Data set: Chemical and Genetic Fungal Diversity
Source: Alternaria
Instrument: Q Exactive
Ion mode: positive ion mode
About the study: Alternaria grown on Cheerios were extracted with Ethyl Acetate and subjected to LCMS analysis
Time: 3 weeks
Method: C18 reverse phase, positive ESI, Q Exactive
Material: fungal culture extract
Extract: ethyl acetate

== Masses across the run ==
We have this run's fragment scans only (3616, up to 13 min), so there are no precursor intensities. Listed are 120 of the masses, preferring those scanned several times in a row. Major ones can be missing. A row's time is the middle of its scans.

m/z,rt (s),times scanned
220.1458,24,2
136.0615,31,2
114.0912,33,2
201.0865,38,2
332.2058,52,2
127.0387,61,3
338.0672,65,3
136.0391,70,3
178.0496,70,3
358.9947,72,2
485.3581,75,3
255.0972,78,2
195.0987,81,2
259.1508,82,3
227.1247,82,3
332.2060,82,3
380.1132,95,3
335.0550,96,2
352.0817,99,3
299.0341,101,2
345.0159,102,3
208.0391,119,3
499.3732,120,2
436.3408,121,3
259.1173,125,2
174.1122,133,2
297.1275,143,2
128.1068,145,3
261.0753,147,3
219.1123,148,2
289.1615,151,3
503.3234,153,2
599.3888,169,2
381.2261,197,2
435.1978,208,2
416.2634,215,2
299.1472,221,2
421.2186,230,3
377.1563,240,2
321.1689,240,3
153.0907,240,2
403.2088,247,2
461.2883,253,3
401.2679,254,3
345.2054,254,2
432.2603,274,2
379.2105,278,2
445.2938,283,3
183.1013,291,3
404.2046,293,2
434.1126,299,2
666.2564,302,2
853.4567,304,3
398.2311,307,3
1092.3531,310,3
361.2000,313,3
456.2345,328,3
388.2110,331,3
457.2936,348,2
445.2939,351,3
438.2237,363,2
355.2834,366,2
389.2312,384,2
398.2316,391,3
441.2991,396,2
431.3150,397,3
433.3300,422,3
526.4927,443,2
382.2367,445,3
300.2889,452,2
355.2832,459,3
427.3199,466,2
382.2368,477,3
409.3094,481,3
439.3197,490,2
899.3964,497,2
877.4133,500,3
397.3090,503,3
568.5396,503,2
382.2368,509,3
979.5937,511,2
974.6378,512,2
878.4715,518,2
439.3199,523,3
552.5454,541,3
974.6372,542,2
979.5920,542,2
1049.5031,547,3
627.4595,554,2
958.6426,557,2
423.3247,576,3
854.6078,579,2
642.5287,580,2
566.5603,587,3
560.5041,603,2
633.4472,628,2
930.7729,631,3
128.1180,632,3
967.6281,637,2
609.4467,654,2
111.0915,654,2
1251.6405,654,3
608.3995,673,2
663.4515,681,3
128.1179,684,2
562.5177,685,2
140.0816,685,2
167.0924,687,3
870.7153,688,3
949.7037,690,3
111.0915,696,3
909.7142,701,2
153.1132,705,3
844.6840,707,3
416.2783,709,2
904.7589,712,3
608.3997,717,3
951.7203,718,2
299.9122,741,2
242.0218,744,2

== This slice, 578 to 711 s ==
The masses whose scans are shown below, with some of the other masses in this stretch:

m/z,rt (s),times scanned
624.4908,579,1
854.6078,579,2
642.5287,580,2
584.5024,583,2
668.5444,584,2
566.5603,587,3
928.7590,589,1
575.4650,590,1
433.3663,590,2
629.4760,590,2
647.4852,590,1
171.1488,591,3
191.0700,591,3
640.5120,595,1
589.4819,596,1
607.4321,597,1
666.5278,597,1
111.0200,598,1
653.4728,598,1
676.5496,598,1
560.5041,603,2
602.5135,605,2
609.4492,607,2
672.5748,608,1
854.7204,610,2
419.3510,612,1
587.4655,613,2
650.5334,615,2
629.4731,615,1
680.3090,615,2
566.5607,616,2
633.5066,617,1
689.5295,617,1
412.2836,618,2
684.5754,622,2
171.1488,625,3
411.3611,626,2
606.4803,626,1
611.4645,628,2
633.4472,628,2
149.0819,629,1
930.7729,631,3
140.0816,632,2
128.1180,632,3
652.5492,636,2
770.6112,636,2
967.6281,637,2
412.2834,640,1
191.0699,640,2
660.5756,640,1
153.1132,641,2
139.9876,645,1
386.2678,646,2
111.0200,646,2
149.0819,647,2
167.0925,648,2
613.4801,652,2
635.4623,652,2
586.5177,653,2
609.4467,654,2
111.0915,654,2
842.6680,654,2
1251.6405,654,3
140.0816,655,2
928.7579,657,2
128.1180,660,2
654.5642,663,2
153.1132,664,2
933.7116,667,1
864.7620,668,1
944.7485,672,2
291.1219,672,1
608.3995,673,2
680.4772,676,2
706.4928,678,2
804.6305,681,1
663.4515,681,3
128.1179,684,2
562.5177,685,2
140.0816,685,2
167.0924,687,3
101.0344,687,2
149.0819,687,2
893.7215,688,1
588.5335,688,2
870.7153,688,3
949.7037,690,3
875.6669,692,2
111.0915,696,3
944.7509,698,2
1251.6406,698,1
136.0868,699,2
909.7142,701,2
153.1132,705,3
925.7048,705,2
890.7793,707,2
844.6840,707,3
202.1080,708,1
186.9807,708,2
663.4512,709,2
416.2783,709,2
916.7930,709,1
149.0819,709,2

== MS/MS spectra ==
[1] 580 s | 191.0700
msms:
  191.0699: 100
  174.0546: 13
Ion formula C11H11O3+; adduct and structure open. This scan alone may not settle the call.

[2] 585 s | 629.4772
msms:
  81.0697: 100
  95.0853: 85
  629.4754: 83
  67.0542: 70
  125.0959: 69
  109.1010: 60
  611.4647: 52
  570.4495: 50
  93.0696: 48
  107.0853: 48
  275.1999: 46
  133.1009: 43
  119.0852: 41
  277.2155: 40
Ion formula C39H65O6+; adduct and structure open. This scan alone may not settle the call.
Fragment ions: 67.0542 C5H7+; 81.0697 C6H9+; 93.0696 C7H9+; 95.0853 C7H11+; 107.0853 C8H11+; 109.1010 C8H13+; 119.0852 C9H11+; 125.0959 C8H13O+; 133.1009 C10H13+; 275.1999 C18H27O2+; 277.2155 C18H29O2+; 611.4647 C39H63O5+ loss of H2O; 629.4754 C39H65O6+ (precursor)

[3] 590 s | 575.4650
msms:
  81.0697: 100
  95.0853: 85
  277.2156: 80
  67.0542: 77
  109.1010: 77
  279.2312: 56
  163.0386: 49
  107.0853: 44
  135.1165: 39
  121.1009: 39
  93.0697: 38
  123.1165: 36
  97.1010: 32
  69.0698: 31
Best ion formula, uncertain: C36H63O5+.
Fragment ions: 67.0542 C5H7+; 69.0698 C5H9+; 81.0697 C6H9+; 93.0697 C7H9+; 95.0853 C7H11+; 97.1010 C7H13+; 107.0853 C8H11+; 109.1010 C8H13+; 123.1165 C9H15+; 135.1165 C10H15+; 163.0386 C9H7O3+; 277.2156 C18H29O2+; 279.2312 C18H31O2+

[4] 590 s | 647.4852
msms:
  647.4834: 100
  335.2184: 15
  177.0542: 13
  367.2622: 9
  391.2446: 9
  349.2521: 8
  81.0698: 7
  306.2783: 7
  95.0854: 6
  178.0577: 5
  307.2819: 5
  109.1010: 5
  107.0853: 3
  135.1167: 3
Small ions: 135.1167 C10H15+, 109.1010 C8H13+, 107.0853 C8H11+, 95.0854 C7H11+, 81.0698 C6H9+.

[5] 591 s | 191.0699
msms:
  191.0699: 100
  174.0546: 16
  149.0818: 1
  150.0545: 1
Ion formula C11H11O3+; adduct and structure open. This scan alone may not settle the call.

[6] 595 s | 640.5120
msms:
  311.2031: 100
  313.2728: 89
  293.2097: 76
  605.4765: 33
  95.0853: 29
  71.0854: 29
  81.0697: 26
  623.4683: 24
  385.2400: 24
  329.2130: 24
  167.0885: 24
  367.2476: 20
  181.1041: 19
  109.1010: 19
Ion formula C37H70NO7+; adduct and structure open. This scan alone may not settle the call.
Fragment ions: 71.0854 C5H11+; 81.0697 C6H9+; 95.0853 C7H11+; 109.1010 C8H13+; 293.2097 C18H29O3+; 313.2728 C19H37O3+; 367.2476 C21H35O5+; 605.4765 C37H65O6+ loss of H2O + NH3

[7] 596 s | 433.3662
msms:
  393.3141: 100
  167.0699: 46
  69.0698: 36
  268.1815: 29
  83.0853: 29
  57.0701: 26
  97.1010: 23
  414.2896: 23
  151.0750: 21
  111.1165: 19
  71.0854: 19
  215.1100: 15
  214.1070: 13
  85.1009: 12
Best ion formula, uncertain: C28H49O3+. This scan alone may not settle the call.
Fragment ions: 57.0701 C4H9+; 69.0698 C5H9+; 71.0854 C5H11+; 83.0853 C6H11+; 85.1009 C6H13+; 97.1010 C7H13+; 111.1165 C8H15+; 151.0750 C9H11O2+; 167.0699 C9H11O3+

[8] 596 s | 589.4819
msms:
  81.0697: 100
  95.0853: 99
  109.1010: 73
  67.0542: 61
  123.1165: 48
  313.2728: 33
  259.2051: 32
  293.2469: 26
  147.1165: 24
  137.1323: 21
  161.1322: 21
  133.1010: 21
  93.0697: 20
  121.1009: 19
Candidate ion formulas, none certain: C37H65O5+, score 0.88. Assuming C37H65O5+: fragments: 313.2728 C19H37O3+, 293.2469 C19H33O2+, 259.2051 C18H27O+, 161.1322 C12H17+, 147.1165 C11H15+, 137.1323 C10H17+, 133.1010 C10H13+, 123.1165 C9H15+, 109.1010 C8H13+, 95.0853 C7H11+, 93.0697 C7H9+, 81.0697 C6H9+, 67.0542 C5H7+.

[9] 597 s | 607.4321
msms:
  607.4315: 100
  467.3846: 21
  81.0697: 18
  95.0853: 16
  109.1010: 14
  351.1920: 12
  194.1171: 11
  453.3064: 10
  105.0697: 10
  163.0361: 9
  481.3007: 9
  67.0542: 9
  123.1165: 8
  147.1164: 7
Best ion formula, uncertain: C37H60NaO5+. This scan alone may not settle the call.
Fragment ions: 67.0542 C5H7+; 81.0697 C6H9+; 95.0853 C7H11+; 105.0697 C8H9+; 109.1010 C8H13+; 123.1165 C9H15+; 147.1164 C11H15+; 163.0361 C7H8NaO3+; 351.1920 C21H28NaO3+; 467.3846 C30H52NaO2+; 607.4315 C37H60NaO5+ (precursor)

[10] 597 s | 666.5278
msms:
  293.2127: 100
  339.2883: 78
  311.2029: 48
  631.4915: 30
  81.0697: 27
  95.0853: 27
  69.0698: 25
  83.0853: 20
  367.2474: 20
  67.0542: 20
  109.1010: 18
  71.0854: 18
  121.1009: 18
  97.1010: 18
Best ion formula, uncertain: C39H72NO7+. This scan alone may not settle the call.
Fragment ions: 67.0542 C5H7+; 69.0698 C5H9+; 71.0854 C5H11+; 81.0697 C6H9+; 83.0853 C6H11+; 95.0853 C7H11+; 97.1010 C7H13+; 109.1010 C8H13+; 293.2127 C21H27N+•; 339.2883 C21H39O3+; 367.2474 C21H35O5+; 631.4915 C39H67O6+ loss of H2O + NH3

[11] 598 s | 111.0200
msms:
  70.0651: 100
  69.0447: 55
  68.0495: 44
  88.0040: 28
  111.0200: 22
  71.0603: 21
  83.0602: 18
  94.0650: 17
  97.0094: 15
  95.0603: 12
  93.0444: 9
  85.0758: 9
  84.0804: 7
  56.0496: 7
No confident match or formula.

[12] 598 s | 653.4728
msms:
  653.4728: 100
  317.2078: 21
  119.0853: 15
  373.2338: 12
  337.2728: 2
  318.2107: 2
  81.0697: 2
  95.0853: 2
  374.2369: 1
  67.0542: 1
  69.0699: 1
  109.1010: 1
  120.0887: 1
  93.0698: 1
Best ion formula, uncertain: C39H66NaO6+.
Fragment ions: 67.0542 C5H7+; 69.0699 C5H9+; 81.0697 C6H9+; 93.0698 C7H9+; 95.0853 C7H11+; 109.1010 C8H13+; 119.0853 C9H11+; 317.2078 C18H30NaO3+; 337.2728 C21H37O3+; 373.2338 C21H34NaO4+; 653.4728 C39H66NaO6+ (precursor)

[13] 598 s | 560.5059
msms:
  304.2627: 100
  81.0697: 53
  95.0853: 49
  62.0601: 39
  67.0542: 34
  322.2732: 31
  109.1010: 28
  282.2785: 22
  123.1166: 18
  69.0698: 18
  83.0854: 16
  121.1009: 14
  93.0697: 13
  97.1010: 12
Small ions: 123.1166 C9H15+, 109.1010 C8H13+, 97.1010 C7H13+, 95.0853 C7H11+, 93.0697 C7H9+, 83.0854 C6H11+, 81.0697 C6H9+, 69.0698 C5H9+, 67.0542 C5H7+, 62.0601 C2H8NO+. Candidate ion formulas, none certain: C33H70NO3S+, score 0.25.

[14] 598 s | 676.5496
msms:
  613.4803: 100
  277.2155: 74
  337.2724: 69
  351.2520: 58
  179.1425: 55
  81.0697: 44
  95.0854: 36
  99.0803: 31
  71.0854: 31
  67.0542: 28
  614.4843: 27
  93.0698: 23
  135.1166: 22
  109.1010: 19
Candidate ion formulas, none certain: C41H74NO6+, score 0.87. Assuming C41H74NO6+: fragment formulas: 613.4803 C39H65O5+, 351.2520 C21H35O4+, 337.2724 C21H37O3+, 277.2155 C18H29O2+, 179.1425 C12H19O+, 135.1166 C10H15+, 109.1010 C8H13+, 99.0803 C6H11O+, 95.0854 C7H11+, 93.0698 C7H9+, 81.0697 C6H9+, 71.0854 C5H11+, 67.0542 C5H7+.

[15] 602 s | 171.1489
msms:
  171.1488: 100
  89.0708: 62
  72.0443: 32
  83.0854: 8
Ion C9H19N2O+, likely [M+H]+ of C9H18N2O; structure open.
Possible structures for C9H18N2O [M+H]+ (probability): 0.28 3-Cyclohexyl-1,1-dimethylurea, CN(C)C(=O)NC1CCCCC1; 0.72 something else
Fragment ions: 72.0443 C3H6NO+ loss of C6H13N; 83.0854 C6H11+ loss of C3H8N2O; 89.0708 C3H9N2O+ loss of C6H10; 171.1488 C9H19N2O+ (precursor)

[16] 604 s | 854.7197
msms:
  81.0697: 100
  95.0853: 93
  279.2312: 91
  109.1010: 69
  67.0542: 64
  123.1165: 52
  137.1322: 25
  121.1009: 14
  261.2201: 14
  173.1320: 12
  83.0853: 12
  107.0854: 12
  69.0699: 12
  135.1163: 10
Best ion formula, uncertain: C54H96NO6+. This scan alone may not settle the call.
Fragment ions: 67.0542 C5H7+; 69.0699 C5H9+; 81.0697 C6H9+; 83.0853 C6H11+; 95.0853 C7H11+; 107.0854 C8H11+; 109.1010 C8H13+; 123.1165 C9H15+; 135.1163 C10H15+; 137.1322 C10H17+; 173.1320 C13H17+; 261.2201 C18H29O+; 279.2312 C18H31O2+

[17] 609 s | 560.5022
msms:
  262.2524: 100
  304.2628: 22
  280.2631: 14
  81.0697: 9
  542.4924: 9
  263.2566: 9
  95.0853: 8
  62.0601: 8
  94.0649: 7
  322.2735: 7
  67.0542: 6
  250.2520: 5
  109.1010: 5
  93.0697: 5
Ion C36H66NO3+, likely [M+H-H2O]+ of C36H67NO4; structure open.
Fragment ions: 62.0601 C2H8NO+; 67.0542 C5H7+; 81.0697 C6H9+; 93.0697 C7H9+; 94.0649 C6H8N+; 95.0853 C7H11+; 109.1010 C8H13+; 250.2520 C17H32N+; 262.2524 C18H32N+; 280.2631 C18H34NO+; 304.2628 C20H34NO+; 322.2735 C20H36NO2+; 542.4924 C36H64NO2+ loss of H2O

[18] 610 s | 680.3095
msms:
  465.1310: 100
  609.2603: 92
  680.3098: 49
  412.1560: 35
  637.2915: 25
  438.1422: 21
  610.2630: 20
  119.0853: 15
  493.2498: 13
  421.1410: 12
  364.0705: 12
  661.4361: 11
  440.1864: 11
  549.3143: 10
Small ions: 119.0853 C9H11+.

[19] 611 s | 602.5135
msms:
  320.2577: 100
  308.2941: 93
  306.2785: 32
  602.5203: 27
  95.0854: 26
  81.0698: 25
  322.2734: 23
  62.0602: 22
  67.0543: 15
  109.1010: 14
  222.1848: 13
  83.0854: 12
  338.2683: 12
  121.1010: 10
Best ion formula, uncertain: C38H68NO4+. This scan alone may not settle the call.
Fragment ions: 62.0602 C2H8NO+; 67.0543 C5H7+; 81.0698 C6H9+; 83.0854 C6H11+; 95.0854 C7H11+; 109.1010 C8H13+; 222.1848 C14H24NO+; 306.2785 C20H36NO+; 308.2941 C20H38NO+; 320.2577 C20H34NO2+; 322.2734 C20H36NO2+; 338.2683 C20H36NO3+; 602.5203 C38H68NO4+ (precursor)

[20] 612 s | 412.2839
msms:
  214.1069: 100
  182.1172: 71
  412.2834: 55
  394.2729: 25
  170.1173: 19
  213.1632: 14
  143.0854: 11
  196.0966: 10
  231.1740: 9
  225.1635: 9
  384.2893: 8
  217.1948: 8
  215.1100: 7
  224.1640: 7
Ion formula C26H38NO3+; adduct and structure open. Likely class: Prenol lipids.
Fragment ions: 143.0854 C11H11+; 170.1173 C9H16NO2+; 182.1172 C10H16NO2+; 196.0966 C10H14NO3+; 213.1632 C16H21+; 217.1948 C16H25+; 224.1640 C13H22NO2+; 225.1635 C17H21+; 231.1740 C16H23O+; 384.2893 C25H38NO2+ loss of CO; 394.2729 C26H36NO2+ loss of H2O; 412.2834 C26H38NO3+ (precursor)

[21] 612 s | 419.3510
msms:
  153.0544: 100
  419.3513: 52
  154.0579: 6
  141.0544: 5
Ion C27H47O3+, likely [M+H]+ of C27H46O3; structure open.
Possible structures for C27H46O3 [M+H]+ (probability): 0.08 CCCCCCCCCCCCCCCCCCCCC1=CC(=O)C=C(OC)C1=O (in silico); 0.04 COc1c(O)cc(O)cc1CCC(C)CCCC(C)CCCC(C)CCC=C(C)C; 0.88 something else
Fragment ions: 141.0544 C7H9O3+; 153.0544 C8H9O3+; 419.3513 C27H47O3+ (precursor)

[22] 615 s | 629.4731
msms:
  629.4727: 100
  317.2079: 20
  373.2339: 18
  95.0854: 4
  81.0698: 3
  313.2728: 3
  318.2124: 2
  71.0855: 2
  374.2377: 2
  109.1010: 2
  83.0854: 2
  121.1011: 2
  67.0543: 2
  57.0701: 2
Best ion formula, uncertain: C37H66NaO6+.
Fragment ions: 57.0701 C4H9+; 67.0543 C5H7+; 71.0855 C5H11+; 81.0698 C6H9+; 83.0854 C6H11+; 95.0854 C7H11+; 109.1010 C8H13+; 313.2728 C19H37O3+; 317.2079 C18H30NaO3+; 373.2339 C21H34NaO4+; 629.4727 C37H66NaO6+ (precursor)

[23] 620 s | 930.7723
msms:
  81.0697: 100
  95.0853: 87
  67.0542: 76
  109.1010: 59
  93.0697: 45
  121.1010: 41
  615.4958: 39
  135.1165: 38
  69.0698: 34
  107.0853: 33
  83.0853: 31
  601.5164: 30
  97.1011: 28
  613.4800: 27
Ion C57H104NO8+, likely [M+NH4]+ of C57H100O8; structure open.
Fragment ions: 67.0542 C5H7+; 69.0698 C5H9+; 81.0697 C6H9+; 83.0853 C6H11+; 93.0697 C7H9+; 95.0853 C7H11+; 97.1011 C7H13+; 107.0853 C8H11+; 109.1010 C8H13+; 135.1165 C10H15+; 601.5164 C39H69O4+; 613.4800 C39H65O5+; 615.4958 C39H67O5+

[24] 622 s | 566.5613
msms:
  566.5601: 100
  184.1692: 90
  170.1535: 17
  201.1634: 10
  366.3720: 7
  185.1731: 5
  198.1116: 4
Ion C35H72N3O2+, likely [M+H]+ of C35H71N3O2; structure open.
Possible structures for C35H71N3O2 [M+H]+ (probability): 0.14 CCCCCCCCCCCCCCCCCCCC(=O)NCCCCNCCCNC(=O)CCCCCCC (in silico); 0.86 something else
Fragment ions: 170.1535 C10H20NO+; 184.1692 C11H22NO+; 201.1634 C15H21+; 366.3720 C24H48NO+; 566.5601 C35H72N3O2+ (precursor)

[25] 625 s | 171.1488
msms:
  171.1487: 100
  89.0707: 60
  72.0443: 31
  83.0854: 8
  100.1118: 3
Ion C9H19N2O+, likely [M+H]+ of C9H18N2O; structure open.
Possible structures for C9H18N2O [M+H]+ (probability): 0.28 3-Cyclohexyl-1,1-dimethylurea, CN(C)C(=O)NC1CCCCC1; 0.72 something else
Fragment ions: 72.0443 C3H6NO+ loss of C6H13N; 83.0854 C6H11+ loss of C3H8N2O; 89.0707 C3H9N2O+ loss of C6H10; 100.1118 C6H14N+ loss of C3H5NO; 171.1487 C9H19N2O+ (precursor)

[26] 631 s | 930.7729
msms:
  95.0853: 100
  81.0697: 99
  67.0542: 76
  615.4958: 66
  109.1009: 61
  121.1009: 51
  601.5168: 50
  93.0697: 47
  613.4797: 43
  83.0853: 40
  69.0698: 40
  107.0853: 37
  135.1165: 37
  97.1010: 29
Ion C57H104NO8+, likely [M+NH4]+ of C57H100O8; structure open.
Fragment ions: 67.0542 C5H7+; 69.0698 C5H9+; 81.0697 C6H9+; 83.0853 C6H11+; 93.0697 C7H9+; 95.0853 C7H11+; 97.1010 C7H13+; 107.0853 C8H11+; 109.1009 C8H13+; 135.1165 C10H15+; 601.5168 C39H69O4+; 613.4797 C39H65O5+; 615.4958 C39H67O5+

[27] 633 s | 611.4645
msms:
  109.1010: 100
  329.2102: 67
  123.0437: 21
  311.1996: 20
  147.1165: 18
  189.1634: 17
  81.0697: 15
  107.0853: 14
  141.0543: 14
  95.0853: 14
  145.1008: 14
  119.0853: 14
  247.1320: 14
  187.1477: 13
Best ion formula, uncertain: C39H63O5+. This ion alone may not settle the call.
Fragment ions: 81.0697 C6H9+; 95.0853 C7H11+; 107.0853 C8H11+; 109.1010 C8H13+; 119.0853 C9H11+; 123.0437 C7H7O2+; 141.0543 C7H9O3+; 145.1008 C11H13+; 147.1165 C11H15+; 187.1477 C14H19+; 189.1634 C14H21+; 247.1320 C15H19O3+; 311.1996 C21H27O2+; 329.2102 C21H29O3+

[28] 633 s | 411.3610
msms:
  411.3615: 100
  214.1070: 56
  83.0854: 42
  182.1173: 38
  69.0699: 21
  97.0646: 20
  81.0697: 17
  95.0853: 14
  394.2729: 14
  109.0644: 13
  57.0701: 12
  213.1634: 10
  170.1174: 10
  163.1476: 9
Best ion formula, uncertain: C29H47O+. This ion alone may not settle the call.
Fragment ions: 57.0701 C4H9+; 69.0699 C5H9+; 81.0697 C6H9+; 83.0854 C6H11+; 95.0853 C7H11+; 97.0646 C6H9O+; 109.0644 C7H9O+; 163.1476 C12H19+; 213.1634 C16H21+; 411.3615 C29H47O+ (precursor)

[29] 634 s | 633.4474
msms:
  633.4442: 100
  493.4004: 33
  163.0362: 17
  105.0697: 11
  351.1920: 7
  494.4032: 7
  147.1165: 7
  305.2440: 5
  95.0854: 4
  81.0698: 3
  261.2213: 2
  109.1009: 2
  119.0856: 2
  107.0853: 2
Ion C39H62NaO5+, likely [M+Na]+ of C39H62O5; structure open.
Fragment ions: 81.0698 C6H9+; 95.0854 C7H11+; 105.0697 C8H9+; 107.0853 C8H11+; 109.1009 C8H13+; 119.0856 C9H11+; 147.1165 C11H15+; 163.0362 C7H8NaO3+; 261.2213 C18H29O+; 305.2440 C18H34NaO2+; 351.1920 C21H28NaO3+; 493.4004 C32H54NaO2+; 633.4442 C39H62NaO5+ (precursor)

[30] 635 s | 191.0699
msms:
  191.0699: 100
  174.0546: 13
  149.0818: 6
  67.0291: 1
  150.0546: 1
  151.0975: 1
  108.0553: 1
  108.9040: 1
Best ion formula, uncertain: C11H11O3+. This ion alone may not settle the call.

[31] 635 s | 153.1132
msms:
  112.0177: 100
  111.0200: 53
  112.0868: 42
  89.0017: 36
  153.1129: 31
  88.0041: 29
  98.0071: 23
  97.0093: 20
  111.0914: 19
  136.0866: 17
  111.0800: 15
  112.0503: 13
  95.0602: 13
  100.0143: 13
Ion formula C7H13N4+; adduct and structure open. Some main peaks are unassigned, so the spectrum may be mixed.

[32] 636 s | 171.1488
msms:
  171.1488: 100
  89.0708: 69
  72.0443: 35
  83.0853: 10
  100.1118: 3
Ion C9H19N2O+, likely [M+H]+ of C9H18N2O; structure open.
Possible structures for C9H18N2O [M+H]+ (probability): 0.28 3-Cyclohexyl-1,1-dimethylurea, CN(C)C(=O)NC1CCCCC1; 0.72 something else
Fragment ions: 72.0443 C3H6NO+ loss of C6H13N; 83.0853 C6H11+ loss of C3H8N2O; 89.0708 C3H9N2O+ loss of C6H10; 100.1118 C6H14N+ loss of C3H5NO; 171.1488 C9H19N2O+ (precursor)

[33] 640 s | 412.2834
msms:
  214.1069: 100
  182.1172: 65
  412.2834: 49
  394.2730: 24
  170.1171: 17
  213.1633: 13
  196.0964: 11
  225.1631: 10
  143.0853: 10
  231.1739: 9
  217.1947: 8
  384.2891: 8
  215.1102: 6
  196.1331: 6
Ion formula C26H38NO3+; adduct and structure open. Likely class: Prenol lipids.
Fragment ions: 143.0853 C11H11+; 170.1171 C9H16NO2+; 182.1172 C10H16NO2+; 196.0964 C10H14NO3+; 196.1331 C11H18NO2+; 213.1633 C16H21+; 217.1947 C16H25+; 225.1631 C17H21+; 231.1739 C16H23O+; 384.2891 C25H38NO2+ loss of CO; 394.2730 C26H36NO2+ loss of H2O; 412.2834 C26H38NO3+ (precursor)

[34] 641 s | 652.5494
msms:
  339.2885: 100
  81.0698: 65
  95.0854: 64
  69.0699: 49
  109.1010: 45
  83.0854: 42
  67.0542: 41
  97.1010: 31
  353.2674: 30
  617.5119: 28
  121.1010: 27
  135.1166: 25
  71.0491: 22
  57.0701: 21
Best ion formula, uncertain: C39H74NO6+.
Fragment ions: 57.0701 C4H9+; 67.0542 C5H7+; 69.0699 C5H9+; 71.0491 C4H7O+; 81.0698 C6H9+; 83.0854 C6H11+; 95.0854 C7H11+; 97.1010 C7H13+; 109.1010 C8H13+; 135.1166 C10H15+; 339.2885 C21H39O3+; 353.2674 C21H37O4+; 617.5119 C39H69O5+ loss of H2O + NH3

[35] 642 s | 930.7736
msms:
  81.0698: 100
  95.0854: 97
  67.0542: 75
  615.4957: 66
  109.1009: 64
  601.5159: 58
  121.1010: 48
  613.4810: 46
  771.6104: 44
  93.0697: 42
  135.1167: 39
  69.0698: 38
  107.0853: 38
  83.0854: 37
Ion C57H104NO8+, likely [M+NH4]+ of C57H100O8; structure open.
Fragment ions: 67.0542 C5H7+; 69.0698 C5H9+; 81.0698 C6H9+; 83.0854 C6H11+; 93.0697 C7H9+; 95.0854 C7H11+; 107.0853 C8H11+; 109.1009 C8H13+; 135.1167 C10H15+; 601.5159 C39H69O4+; 613.4810 C39H65O5+; 615.4957 C39H67O5+; 771.6104 C48H83O7+

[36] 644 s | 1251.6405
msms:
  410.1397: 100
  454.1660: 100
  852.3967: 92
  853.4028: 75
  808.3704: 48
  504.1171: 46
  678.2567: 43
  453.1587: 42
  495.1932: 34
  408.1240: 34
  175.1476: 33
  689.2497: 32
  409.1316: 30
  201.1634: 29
No annotation.

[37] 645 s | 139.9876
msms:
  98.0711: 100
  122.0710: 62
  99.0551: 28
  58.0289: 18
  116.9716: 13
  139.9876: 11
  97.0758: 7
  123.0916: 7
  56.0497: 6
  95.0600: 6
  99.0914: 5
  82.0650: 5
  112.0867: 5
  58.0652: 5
Unassigned.

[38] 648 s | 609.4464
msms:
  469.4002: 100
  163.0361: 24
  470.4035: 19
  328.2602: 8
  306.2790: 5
Best ion formula, uncertain: C37H62NaO5+. This ion alone may not settle the call.
Fragment ions: 163.0361 C7H8NaO3+; 469.4002 C30H54NaO2+

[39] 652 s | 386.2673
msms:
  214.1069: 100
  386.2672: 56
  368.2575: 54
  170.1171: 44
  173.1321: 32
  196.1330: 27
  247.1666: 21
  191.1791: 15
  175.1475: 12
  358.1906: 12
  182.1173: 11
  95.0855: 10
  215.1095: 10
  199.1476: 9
Ion C24H36NO3+, likely [M+H]+ of C24H35NO3; structure open.
Fragment ions: 95.0855 C7H11+; 170.1171 C9H16NO2+; 173.1321 C13H17+; 175.1475 C13H19+; 182.1173 C10H16NO2+; 191.1791 C14H23+; 196.1330 C11H18NO2+; 199.1476 C15H19+; 368.2575 C24H34NO2+ loss of H2O; 386.2672 C24H36NO3+ (precursor)

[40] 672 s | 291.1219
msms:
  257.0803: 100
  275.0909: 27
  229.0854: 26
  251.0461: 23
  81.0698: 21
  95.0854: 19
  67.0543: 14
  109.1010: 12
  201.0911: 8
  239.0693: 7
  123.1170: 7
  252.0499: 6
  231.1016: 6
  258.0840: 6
Ion formula C16H19O5+; adduct and structure open.
Fragment ions: 67.0543 C5H7+; 81.0698 C6H9+; 95.0854 C7H11+; 109.1010 C8H13+; 123.1170 C9H15+; 201.0911 C13H13O2+ loss of C3H6O3; 229.0854 C14H13O3+ loss of C2H6O2; 231.1016 C14H15O3+ loss of C2H4O2; 239.0693 C15H11O3+; 257.0803 C15H13O4+; 275.0909 C15H15O5+ loss of CH4

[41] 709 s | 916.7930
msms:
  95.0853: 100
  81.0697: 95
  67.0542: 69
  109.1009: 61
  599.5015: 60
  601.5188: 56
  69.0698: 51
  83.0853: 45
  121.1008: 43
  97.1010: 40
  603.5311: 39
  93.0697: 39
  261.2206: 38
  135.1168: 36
Ion formula C57H106NO7+; adduct and structure open. Likely class: Glycerolipids.
Fragment ions: 67.0542 C5H7+; 69.0698 C5H9+; 81.0697 C6H9+; 83.0853 C6H11+; 93.0697 C7H9+; 95.0853 C7H11+; 97.1010 C7H13+; 109.1009 C8H13+; 135.1168 C10H15+; 261.2206 C18H29O+; 599.5015 C39H67O4+; 601.5188 C39H69O4+

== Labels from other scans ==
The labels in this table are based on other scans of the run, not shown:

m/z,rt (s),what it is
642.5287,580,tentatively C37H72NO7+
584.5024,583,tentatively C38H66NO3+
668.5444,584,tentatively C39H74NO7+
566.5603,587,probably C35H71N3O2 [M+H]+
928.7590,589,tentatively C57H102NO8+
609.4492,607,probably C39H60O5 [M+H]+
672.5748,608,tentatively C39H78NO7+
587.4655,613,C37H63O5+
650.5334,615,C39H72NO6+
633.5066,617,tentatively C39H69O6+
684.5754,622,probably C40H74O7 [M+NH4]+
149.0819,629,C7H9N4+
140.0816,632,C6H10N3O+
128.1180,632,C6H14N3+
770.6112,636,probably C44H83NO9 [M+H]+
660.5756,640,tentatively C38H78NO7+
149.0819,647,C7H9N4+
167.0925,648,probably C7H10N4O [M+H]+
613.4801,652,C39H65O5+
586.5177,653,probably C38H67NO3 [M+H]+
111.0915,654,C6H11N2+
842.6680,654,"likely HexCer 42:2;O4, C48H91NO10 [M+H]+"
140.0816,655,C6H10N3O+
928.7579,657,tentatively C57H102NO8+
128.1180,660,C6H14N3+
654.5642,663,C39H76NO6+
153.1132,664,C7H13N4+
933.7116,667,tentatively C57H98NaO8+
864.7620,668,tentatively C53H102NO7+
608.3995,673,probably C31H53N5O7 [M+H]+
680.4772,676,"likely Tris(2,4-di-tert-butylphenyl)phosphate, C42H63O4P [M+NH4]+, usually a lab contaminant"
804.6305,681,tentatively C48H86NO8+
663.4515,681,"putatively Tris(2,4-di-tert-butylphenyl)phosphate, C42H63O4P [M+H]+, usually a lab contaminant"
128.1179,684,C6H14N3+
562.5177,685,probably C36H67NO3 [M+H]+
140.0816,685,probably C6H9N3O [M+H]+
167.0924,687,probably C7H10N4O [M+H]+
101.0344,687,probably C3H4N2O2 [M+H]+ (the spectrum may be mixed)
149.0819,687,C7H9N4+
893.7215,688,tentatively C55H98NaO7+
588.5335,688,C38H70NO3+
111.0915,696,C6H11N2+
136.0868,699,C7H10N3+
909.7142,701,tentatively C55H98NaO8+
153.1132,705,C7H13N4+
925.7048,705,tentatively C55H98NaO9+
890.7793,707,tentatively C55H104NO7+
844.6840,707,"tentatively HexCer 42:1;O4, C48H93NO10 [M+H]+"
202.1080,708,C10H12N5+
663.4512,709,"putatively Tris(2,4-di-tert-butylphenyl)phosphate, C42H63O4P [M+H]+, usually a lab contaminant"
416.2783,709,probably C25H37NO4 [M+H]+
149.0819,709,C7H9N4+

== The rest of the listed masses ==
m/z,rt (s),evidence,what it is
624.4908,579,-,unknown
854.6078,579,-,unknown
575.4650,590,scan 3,tentatively C36H63O5+
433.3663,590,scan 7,tentatively C28H49O3+
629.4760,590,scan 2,probably C39H65O6+
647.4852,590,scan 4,unknown
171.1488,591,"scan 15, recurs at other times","probably C9H18N2O [M+H]+ (perhaps background, or a peak's tail)"
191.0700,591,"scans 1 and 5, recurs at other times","probably C11H11O3+ (perhaps background, or a peak's tail)"
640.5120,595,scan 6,probably C37H70NO7+
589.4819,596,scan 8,unknown
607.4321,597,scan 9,tentatively C37H60NaO5+
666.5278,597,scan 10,tentatively C39H72NO7+
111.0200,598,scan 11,unknown
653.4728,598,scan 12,tentatively C39H66NaO6+
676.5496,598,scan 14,unknown
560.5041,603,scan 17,probably C36H67NO4 [M+H-H2O]+
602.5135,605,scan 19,tentatively C38H68NO4+
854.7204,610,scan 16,tentatively C54H96NO6+
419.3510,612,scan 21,probably C27H46O3 [M+H]+
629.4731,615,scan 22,tentatively C37H66NaO6+
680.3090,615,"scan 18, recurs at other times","unknown (perhaps background, or a peak's tail)"
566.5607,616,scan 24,probably C35H71N3O2 [M+H]+
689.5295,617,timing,probably [M+Na]+ of the molecule that gives 684.5754 (C40H74O7)
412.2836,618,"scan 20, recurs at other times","C26H38NO3+ (perhaps background, or a peak's tail)"
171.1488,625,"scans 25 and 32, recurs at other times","probably C9H18N2O [M+H]+ (perhaps background, or a peak's tail)"
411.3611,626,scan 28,tentatively C29H47O+
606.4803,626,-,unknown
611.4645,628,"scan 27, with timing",probably [M+H]+ of the molecule that gives 633.4472 (C39H62O5)
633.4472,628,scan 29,probably C39H62O5 [M+Na]+
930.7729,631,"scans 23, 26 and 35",probably C57H100O8 [M+NH4]+
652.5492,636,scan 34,tentatively C39H74NO6+
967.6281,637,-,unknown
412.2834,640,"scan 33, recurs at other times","C26H38NO3+ (perhaps background, or a peak's tail)"
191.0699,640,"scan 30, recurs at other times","tentatively C11H11O3+ (perhaps background, or a peak's tail)"
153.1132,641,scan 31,probably C7H13N4+ (the spectrum may be mixed)
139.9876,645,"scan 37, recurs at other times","unknown (perhaps background, or a peak's tail)"
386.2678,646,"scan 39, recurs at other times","probably C24H35NO3 [M+H]+ (perhaps background, or a peak's tail)"
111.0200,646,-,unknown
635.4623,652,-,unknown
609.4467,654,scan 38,tentatively C37H62NaO5+
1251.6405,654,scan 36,unknown
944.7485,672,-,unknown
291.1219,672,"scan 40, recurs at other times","C16H19O5+ (perhaps background, or a peak's tail)"
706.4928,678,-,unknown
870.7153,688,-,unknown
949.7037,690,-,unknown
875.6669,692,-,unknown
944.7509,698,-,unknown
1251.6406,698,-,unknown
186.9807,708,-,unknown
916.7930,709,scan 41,C57H106NO7+

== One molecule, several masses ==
- At 622 s, 2 masses probably come from one molecule, C40H74O7: 684.5754 [M+NH4]+ and 689.5295 [M+Na]+.
- At 628 s, 2 masses probably come from one molecule, C39H62O5: 633.4472 [M+Na]+ and 611.4645 [M+H]+.